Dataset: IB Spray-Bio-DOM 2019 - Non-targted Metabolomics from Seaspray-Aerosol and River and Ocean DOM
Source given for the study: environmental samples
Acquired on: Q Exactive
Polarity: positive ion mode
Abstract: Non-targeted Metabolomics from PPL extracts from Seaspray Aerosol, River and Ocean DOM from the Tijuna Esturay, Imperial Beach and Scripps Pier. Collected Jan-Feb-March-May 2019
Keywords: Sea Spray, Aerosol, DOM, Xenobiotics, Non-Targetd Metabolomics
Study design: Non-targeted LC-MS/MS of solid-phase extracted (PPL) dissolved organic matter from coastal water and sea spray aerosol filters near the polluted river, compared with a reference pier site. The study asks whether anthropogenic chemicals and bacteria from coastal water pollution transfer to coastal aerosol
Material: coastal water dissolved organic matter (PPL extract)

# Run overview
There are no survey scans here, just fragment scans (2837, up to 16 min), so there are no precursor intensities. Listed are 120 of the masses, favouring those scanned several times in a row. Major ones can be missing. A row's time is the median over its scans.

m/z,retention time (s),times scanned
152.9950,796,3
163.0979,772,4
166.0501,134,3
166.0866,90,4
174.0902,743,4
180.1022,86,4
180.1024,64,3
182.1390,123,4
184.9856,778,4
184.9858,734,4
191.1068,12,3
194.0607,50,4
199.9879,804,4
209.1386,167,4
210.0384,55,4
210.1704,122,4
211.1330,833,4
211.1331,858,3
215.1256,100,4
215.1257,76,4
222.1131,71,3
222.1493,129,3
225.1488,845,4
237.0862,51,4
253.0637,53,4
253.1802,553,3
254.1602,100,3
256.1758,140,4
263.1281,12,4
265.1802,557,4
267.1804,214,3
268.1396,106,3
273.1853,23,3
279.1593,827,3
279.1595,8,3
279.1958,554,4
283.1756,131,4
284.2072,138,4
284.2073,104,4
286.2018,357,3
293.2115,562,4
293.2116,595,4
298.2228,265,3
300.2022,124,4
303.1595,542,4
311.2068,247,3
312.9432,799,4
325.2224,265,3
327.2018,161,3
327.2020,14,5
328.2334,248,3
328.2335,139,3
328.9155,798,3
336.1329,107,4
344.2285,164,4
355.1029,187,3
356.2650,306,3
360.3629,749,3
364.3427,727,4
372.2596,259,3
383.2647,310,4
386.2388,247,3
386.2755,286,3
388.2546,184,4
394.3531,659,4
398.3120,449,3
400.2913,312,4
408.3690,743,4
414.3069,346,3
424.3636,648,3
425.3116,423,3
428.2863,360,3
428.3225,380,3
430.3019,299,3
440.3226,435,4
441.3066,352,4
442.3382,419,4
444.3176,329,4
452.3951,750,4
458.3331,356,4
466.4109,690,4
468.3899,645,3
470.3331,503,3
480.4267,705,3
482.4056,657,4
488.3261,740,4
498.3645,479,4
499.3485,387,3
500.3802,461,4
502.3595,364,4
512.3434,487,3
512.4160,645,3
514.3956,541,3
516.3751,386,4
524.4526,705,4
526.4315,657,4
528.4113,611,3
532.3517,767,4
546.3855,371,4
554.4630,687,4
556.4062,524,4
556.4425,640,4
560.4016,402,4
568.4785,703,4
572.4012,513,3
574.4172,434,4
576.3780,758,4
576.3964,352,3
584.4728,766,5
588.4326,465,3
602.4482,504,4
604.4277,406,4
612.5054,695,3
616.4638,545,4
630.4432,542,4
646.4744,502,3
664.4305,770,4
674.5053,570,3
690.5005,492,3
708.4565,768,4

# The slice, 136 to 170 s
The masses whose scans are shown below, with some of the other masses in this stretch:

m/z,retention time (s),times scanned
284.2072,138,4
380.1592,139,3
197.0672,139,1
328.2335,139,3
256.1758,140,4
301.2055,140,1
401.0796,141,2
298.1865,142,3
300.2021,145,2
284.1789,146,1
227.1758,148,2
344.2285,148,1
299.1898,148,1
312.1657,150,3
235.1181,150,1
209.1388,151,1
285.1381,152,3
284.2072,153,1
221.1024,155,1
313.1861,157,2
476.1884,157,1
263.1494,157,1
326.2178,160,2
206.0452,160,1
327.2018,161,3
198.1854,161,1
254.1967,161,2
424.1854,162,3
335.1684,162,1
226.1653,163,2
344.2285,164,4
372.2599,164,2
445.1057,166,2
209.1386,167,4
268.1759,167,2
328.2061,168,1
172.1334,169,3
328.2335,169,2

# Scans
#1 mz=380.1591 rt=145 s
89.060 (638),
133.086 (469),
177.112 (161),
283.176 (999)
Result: Tentatively O=S(=O)(O)OCCOCCOCCOCCOCCOCCO (C12H26O10S, [M+NH4]+). (p = 0.63). Class: Organic sulfuric acids and derivatives.
Candidates for C12H26O10S [M+NH4]+, with the chance of each:
  63% O=S(=O)(O)OCCOCCOCCOCCOCCOCCO
  37% not listed
Annotated peaks:
  89.060 C4H9O2+
  177.112 C8H17O4+
  283.176 C12H27O7+ (H3NO3S lost)

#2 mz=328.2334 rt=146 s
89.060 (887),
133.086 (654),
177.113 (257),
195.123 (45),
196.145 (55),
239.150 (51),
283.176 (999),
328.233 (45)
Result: Tentatively CCOCCOCCOCCOCCOCCOCCO (C14H30O7, [M+NH4]+). (p = 0.63). Class: Organooxygen compounds.
Candidates for C14H30O7 [M+NH4]+, with the chance of each:
  63% CCOCCOCCOCCOCCOCCOCCO
  37% not listed
Annotated peaks:
  89.060 C4H9O2+
  177.113 C8H17O4+
  195.123 C8H19O5+
  239.150 C10H23O6+ (C4H11NO lost)
  283.176 C12H27O7+ (C2H7N lost)
  328.233 C14H34NO7+ precursor

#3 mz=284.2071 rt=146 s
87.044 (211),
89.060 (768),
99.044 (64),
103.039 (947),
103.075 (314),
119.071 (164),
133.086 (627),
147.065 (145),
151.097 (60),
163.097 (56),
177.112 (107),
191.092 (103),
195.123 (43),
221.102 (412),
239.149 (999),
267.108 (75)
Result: C12H30NO6+; most likely C12H26O6 as [M+NH4]+. No structure assigned. (p = 0.90).
Annotated peaks:
  87.044 C4H7O2+
  89.060 C4H9O2+
  99.044 C5H7O2+
  103.039 C4H7O3+
  103.075 C5H11O2+
  119.071 C5H11O3+
  147.065 C6H11O4+
  151.097 C6H15O4+
  195.123 C8H19O5+ (C4H11NO lost)
  239.149 C10H23O6+ (C2H7N lost)

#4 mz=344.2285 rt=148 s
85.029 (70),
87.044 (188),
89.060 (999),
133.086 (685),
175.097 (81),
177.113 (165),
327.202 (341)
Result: Tentatively heptaethylene glycol, OCCOCCOCCOCCOCCOCCOCCO (C14H30O8, [M+NH4]+). (p = 0.55). Class: Organooxygen compounds.
Candidates for C14H30O8 [M+NH4]+, with the chance of each:
  55% heptaethylene glycol, OCCOCCOCCOCCOCCOCCOCCO
  45% not listed
Annotated peaks:
  85.029 C4H5O2+
  87.044 C4H7O2+
  89.060 C4H9O2+
  175.097 C8H15O4+
  177.113 C8H17O4+
  327.202 C14H31O8+ (NH3 lost)

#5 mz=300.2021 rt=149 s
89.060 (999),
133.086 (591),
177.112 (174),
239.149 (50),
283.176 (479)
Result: Likely Hexaethylene glycol, OCCOCCOCCOCCOCCOCCO (C12H26O7, [M+NH4]+). (p = 0.77).
Candidates for C12H26O7 [M+NH4]+, with the chance of each:
  77% Hexaethylene glycol, OCCOCCOCCOCCOCCOCCO
  23% not listed
Annotated peaks:
  89.060 C4H9O2+ (*CCOCCO)
  239.149 C10H23O6+ (*OCCOCCOCCOCCOCCO)
  283.176 C12H27O7+ (NH3 lost)

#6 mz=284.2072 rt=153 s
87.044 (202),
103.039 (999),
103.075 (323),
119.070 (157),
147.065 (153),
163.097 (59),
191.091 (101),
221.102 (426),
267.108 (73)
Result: Ion formula probably C12H30NO6+. (p = 0.59).
Annotated peaks:
  87.044 C4H7O2+
  103.039 C4H7O3+
  103.075 C5H11O2+
  119.070 C5H11O3+
  147.065 C6H11O4+

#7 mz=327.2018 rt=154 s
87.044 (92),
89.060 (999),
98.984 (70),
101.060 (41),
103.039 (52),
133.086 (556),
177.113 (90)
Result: Tentatively heptaethylene glycol, OCCOCCOCCOCCOCCOCCOCCO or a related isomer (C14H30O8, [M+H]+). (p = 0.68).
Candidates for C14H30O8 [M+H]+, with the chance of each:
  13% heptaethylene glycol, OCCOCCOCCOCCOCCOCCOCCO
  87% not listed
Annotated peaks:
  87.044 C4H7O2+
  89.060 C4H9O2+
  101.060 C5H9O2+
  103.039 C4H7O3+
  177.113 C8H17O4+

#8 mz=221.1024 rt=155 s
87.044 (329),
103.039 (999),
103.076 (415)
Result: The ion is C9H17O6+. (p = 1.00).
Annotated peaks:
  87.044 C4H7O2+
  103.039 C4H7O3+
  103.076 C5H11O2+

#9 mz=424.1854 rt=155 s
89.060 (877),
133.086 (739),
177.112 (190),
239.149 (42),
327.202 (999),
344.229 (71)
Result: Tentatively O=S(=O)(O)OCCOCCOCCOCCOCCOCCOCCO (C14H30O11S, [M+NH4]+). (p = 0.69). Class: Organic sulfuric acids and derivatives.
Candidates for C14H30O11S [M+NH4]+, with the chance of each:
  69% O=S(=O)(O)OCCOCCOCCOCCOCCOCCOCCO
  31% not listed
Annotated peaks:
  89.060 C4H9O2+
  177.112 C8H17O4+
  239.149 C10H23O6+
  327.202 C14H31O8+ (H3NO3S lost)

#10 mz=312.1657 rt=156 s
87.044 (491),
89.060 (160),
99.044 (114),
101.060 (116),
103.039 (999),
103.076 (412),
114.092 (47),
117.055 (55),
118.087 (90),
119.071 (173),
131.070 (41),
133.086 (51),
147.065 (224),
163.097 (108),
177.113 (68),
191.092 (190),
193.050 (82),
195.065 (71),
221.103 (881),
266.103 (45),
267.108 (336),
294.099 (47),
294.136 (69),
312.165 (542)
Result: Ion formula probably C12H26NO8+. (p = 0.79).
Annotated peaks:
  87.044 C4H7O2+
  89.060 C4H9O2+
  99.044 C5H7O2+
  101.060 C5H9O2+
  103.039 C4H7O3+
  103.076 C5H11O2+
  117.055 C5H9O3+
  119.071 C5H11O3+
  131.070 C6H11O3+
  147.065 C6H11O4+
  163.097 C7H15O4+
  177.113 C8H17O4+
  191.092 C8H15O5+
  195.065 C10H11O4+
  221.103 C9H17O6+ (C3H9NO2 lost)
  267.108 C10H19O8+ (C2H7N lost)
  312.165 C12H26NO8+ precursor

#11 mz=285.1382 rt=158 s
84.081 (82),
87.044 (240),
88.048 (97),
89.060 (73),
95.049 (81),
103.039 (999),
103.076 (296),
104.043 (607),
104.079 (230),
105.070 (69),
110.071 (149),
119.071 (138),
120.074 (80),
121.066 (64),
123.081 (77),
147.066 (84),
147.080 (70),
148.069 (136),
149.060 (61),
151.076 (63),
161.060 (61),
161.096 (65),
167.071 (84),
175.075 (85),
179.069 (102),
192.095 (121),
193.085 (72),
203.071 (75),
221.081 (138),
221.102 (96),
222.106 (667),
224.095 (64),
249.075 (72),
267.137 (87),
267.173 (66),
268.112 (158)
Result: Mass differences fit NH3 to 268.112. By mass alone: 151.076 C9H11O2+, 147.080 C10H11O+, 123.081 C8H11O+, 119.071 C5H11O3+, 110.071 C5H8N3+, 105.070 C8H9+, 103.076 C5H11O2+, 95.049 C6H7O+, 89.060 C4H9O2+, 87.044 C4H7O2+, 84.081 C5H10N+. Formula: undetermined. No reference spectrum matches.

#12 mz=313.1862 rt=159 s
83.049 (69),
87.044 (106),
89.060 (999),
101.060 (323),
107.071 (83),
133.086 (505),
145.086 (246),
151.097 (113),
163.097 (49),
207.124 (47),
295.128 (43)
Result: C13H29O8+; most likely C13H28O8 as [M+H]+. No structure assigned. (p = 0.97).
Annotated peaks:
  83.049 C5H7O+
  87.044 C4H7O2+
  89.060 C4H9O2+
  101.060 C5H9O2+
  107.071 C4H11O3+
  145.086 C7H13O3+
  151.097 C6H15O4+
  163.097 C7H15O4+
  207.124 C9H19O5+

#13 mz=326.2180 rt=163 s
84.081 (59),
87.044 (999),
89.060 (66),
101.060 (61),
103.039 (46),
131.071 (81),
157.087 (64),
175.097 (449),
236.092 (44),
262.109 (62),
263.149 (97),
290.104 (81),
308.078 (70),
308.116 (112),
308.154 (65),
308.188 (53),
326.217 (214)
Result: C14H32NO7+; most likely C14H28O7 as [M+NH4]+. No structure assigned. (p = 0.80).
Candidates for C14H28O7 [M+NH4]+, with the chance of each:
  10% CCOCCOCCOCCOCCOCCOC(C)=O
  6% C=COCCOCCOCCOCCOCCOCCO
  84% not listed
Annotated peaks:
  87.044 C4H7O2+
  89.060 C4H9O2+
  101.060 C5H9O2+
  103.039 C4H7O3+
  131.071 C6H11O3+
  157.087 C8H13O3+
  175.097 C8H15O4+
  263.149 C12H23O6+
  326.217 C14H32NO7+ precursor

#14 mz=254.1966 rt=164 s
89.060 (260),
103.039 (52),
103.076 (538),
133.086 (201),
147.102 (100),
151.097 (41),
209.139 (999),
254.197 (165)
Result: C11H28NO5+; most likely C11H24O5 as [M+NH4]+. No structure assigned. (p = 0.78). Class: Organooxygen compounds.
Candidates for C11H24O5 [M+NH4]+, with the chance of each:
  21% 1-[2-[2-(2-ethoxyethoxy)ethoxy]ethoxy]-2-methoxyethane, CCOCCOCCOCCOCCOC
  79% not listed
Annotated peaks:
  89.060 C4H9O2+
  103.039 C4H7O3+
  103.076 C5H11O2+
  151.097 C6H15O4+
  209.139 C9H21O5+ (C2H7N lost)
  254.197 C11H28NO5+ precursor

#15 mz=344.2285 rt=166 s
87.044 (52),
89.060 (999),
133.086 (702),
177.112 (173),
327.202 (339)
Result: This mass peaks at the same time as that of scan 7, and together they fit one molecule, C14H30O8, as [M+H]+ there and [M+NH4]+ here. Tentatively heptaethylene glycol, OCCOCCOCCOCCOCCOCCOCCO (C14H30O8, [M+NH4]+). (p = 0.56). Class: Organooxygen compounds.
Candidates for C14H30O8 [M+NH4]+, with the chance of each:
  56% heptaethylene glycol, OCCOCCOCCOCCOCCOCCOCCO
  44% not listed
Annotated peaks:
  87.044 C4H7O2+
  89.060 C4H9O2+
  177.112 C8H17O4+
  327.202 C14H31O8+ (NH3 lost)

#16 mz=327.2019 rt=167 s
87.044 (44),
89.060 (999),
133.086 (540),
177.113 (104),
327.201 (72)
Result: The ion is C14H31O8+. (p = 1.00). Class: Organooxygen compounds.
Annotated peaks:
  87.044 C4H7O2+
  89.060 C4H9O2+
  177.113 C8H17O4+
  327.201 C14H31O8+ precursor

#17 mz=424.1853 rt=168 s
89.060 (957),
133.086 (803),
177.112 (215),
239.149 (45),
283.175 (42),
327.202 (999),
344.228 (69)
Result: Tentatively O=S(=O)(O)OCCOCCOCCOCCOCCOCCOCCO (C14H30O11S, [M+NH4]+). (p = 0.69). Class: Organic sulfuric acids and derivatives.
Candidates for C14H30O11S [M+NH4]+, with the chance of each:
  69% O=S(=O)(O)OCCOCCOCCOCCOCCOCCOCCO
  31% not listed
Annotated peaks:
  89.060 C4H9O2+
  177.112 C8H17O4+
  239.149 C10H23O6+
  283.175 C12H27O7+
  327.202 C14H31O8+ (H3NO3S lost)

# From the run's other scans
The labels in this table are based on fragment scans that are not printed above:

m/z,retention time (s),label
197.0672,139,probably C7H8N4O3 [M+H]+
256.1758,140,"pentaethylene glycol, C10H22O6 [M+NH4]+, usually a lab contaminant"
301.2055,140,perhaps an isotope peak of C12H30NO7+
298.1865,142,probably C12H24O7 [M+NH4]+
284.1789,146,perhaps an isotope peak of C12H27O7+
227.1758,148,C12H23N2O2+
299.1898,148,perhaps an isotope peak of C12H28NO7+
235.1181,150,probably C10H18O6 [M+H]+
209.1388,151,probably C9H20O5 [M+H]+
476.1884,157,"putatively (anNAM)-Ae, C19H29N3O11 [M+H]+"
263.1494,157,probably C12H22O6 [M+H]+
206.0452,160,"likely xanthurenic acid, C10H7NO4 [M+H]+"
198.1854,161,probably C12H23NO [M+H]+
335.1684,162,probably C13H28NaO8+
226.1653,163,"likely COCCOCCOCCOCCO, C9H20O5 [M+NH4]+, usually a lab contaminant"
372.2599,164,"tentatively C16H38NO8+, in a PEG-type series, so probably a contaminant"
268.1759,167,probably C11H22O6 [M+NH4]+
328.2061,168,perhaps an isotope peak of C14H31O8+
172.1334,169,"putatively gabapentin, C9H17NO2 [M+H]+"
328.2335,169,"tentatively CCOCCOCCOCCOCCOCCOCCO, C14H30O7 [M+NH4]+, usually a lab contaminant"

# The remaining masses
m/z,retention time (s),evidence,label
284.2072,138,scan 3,"probably C12H26O6 [M+NH4]+, in a PEG-type series, so probably a contaminant"
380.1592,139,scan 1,"tentatively O=S(=O)(O)OCCOCCOCCOCCOCCOCCO, C12H26O10S [M+NH4]+, usually a lab contaminant"
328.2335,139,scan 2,"tentatively CCOCCOCCOCCOCCOCCOCCO, C14H30O7 [M+NH4]+, usually a lab contaminant"
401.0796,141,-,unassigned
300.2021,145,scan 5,"likely Hexaethylene glycol, C12H26O7 [M+NH4]+, usually a lab contaminant"
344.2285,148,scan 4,"tentatively heptaethylene glycol, C14H30O8 [M+NH4]+, usually a lab contaminant"
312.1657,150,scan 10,tentatively C12H26NO8+
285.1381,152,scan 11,unassigned
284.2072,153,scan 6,"tentatively C12H30NO6+, in a PEG-type series, so probably a contaminant"
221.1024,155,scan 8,C9H17O6+
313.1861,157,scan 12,probably C13H28O8 [M+H]+
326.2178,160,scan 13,probably C14H28O7 [M+NH4]+
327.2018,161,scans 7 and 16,"tentatively heptaethylene glycol or an isomer, C14H30O8 [M+H]+, usually a lab contaminant"
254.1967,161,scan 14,probably C11H24O5 [M+NH4]+
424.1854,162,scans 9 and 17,"tentatively O=S(=O)(O)OCCOCCOCCOCCOCCOCCOCCO, C14H30O11S [M+NH4]+, usually a lab contaminant"
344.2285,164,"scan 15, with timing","probably [M+NH4]+ of the molecule that gives 327.2018 (tentatively heptaethylene glycol or an isomer), usually a lab contaminant"
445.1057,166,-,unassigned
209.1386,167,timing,"probably [M+H]+ of the molecule that gives 226.1653 (likely COCCOCCOCCOCCO), usually a lab contaminant"

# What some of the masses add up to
- At 161 s, 2 masses probably come from one molecule, tentatively heptaethylene glycol or an isomer (C14H30O8), usually a lab contaminant: 327.2018 [M+H]+ and 344.2285 [M+NH4]+.
- At 163 s, 2 masses probably come from one molecule, likely COCCOCCOCCOCCO (C9H20O5), usually a lab contaminant: 226.1653 [M+NH4]+ and 209.1386 [M+H]+.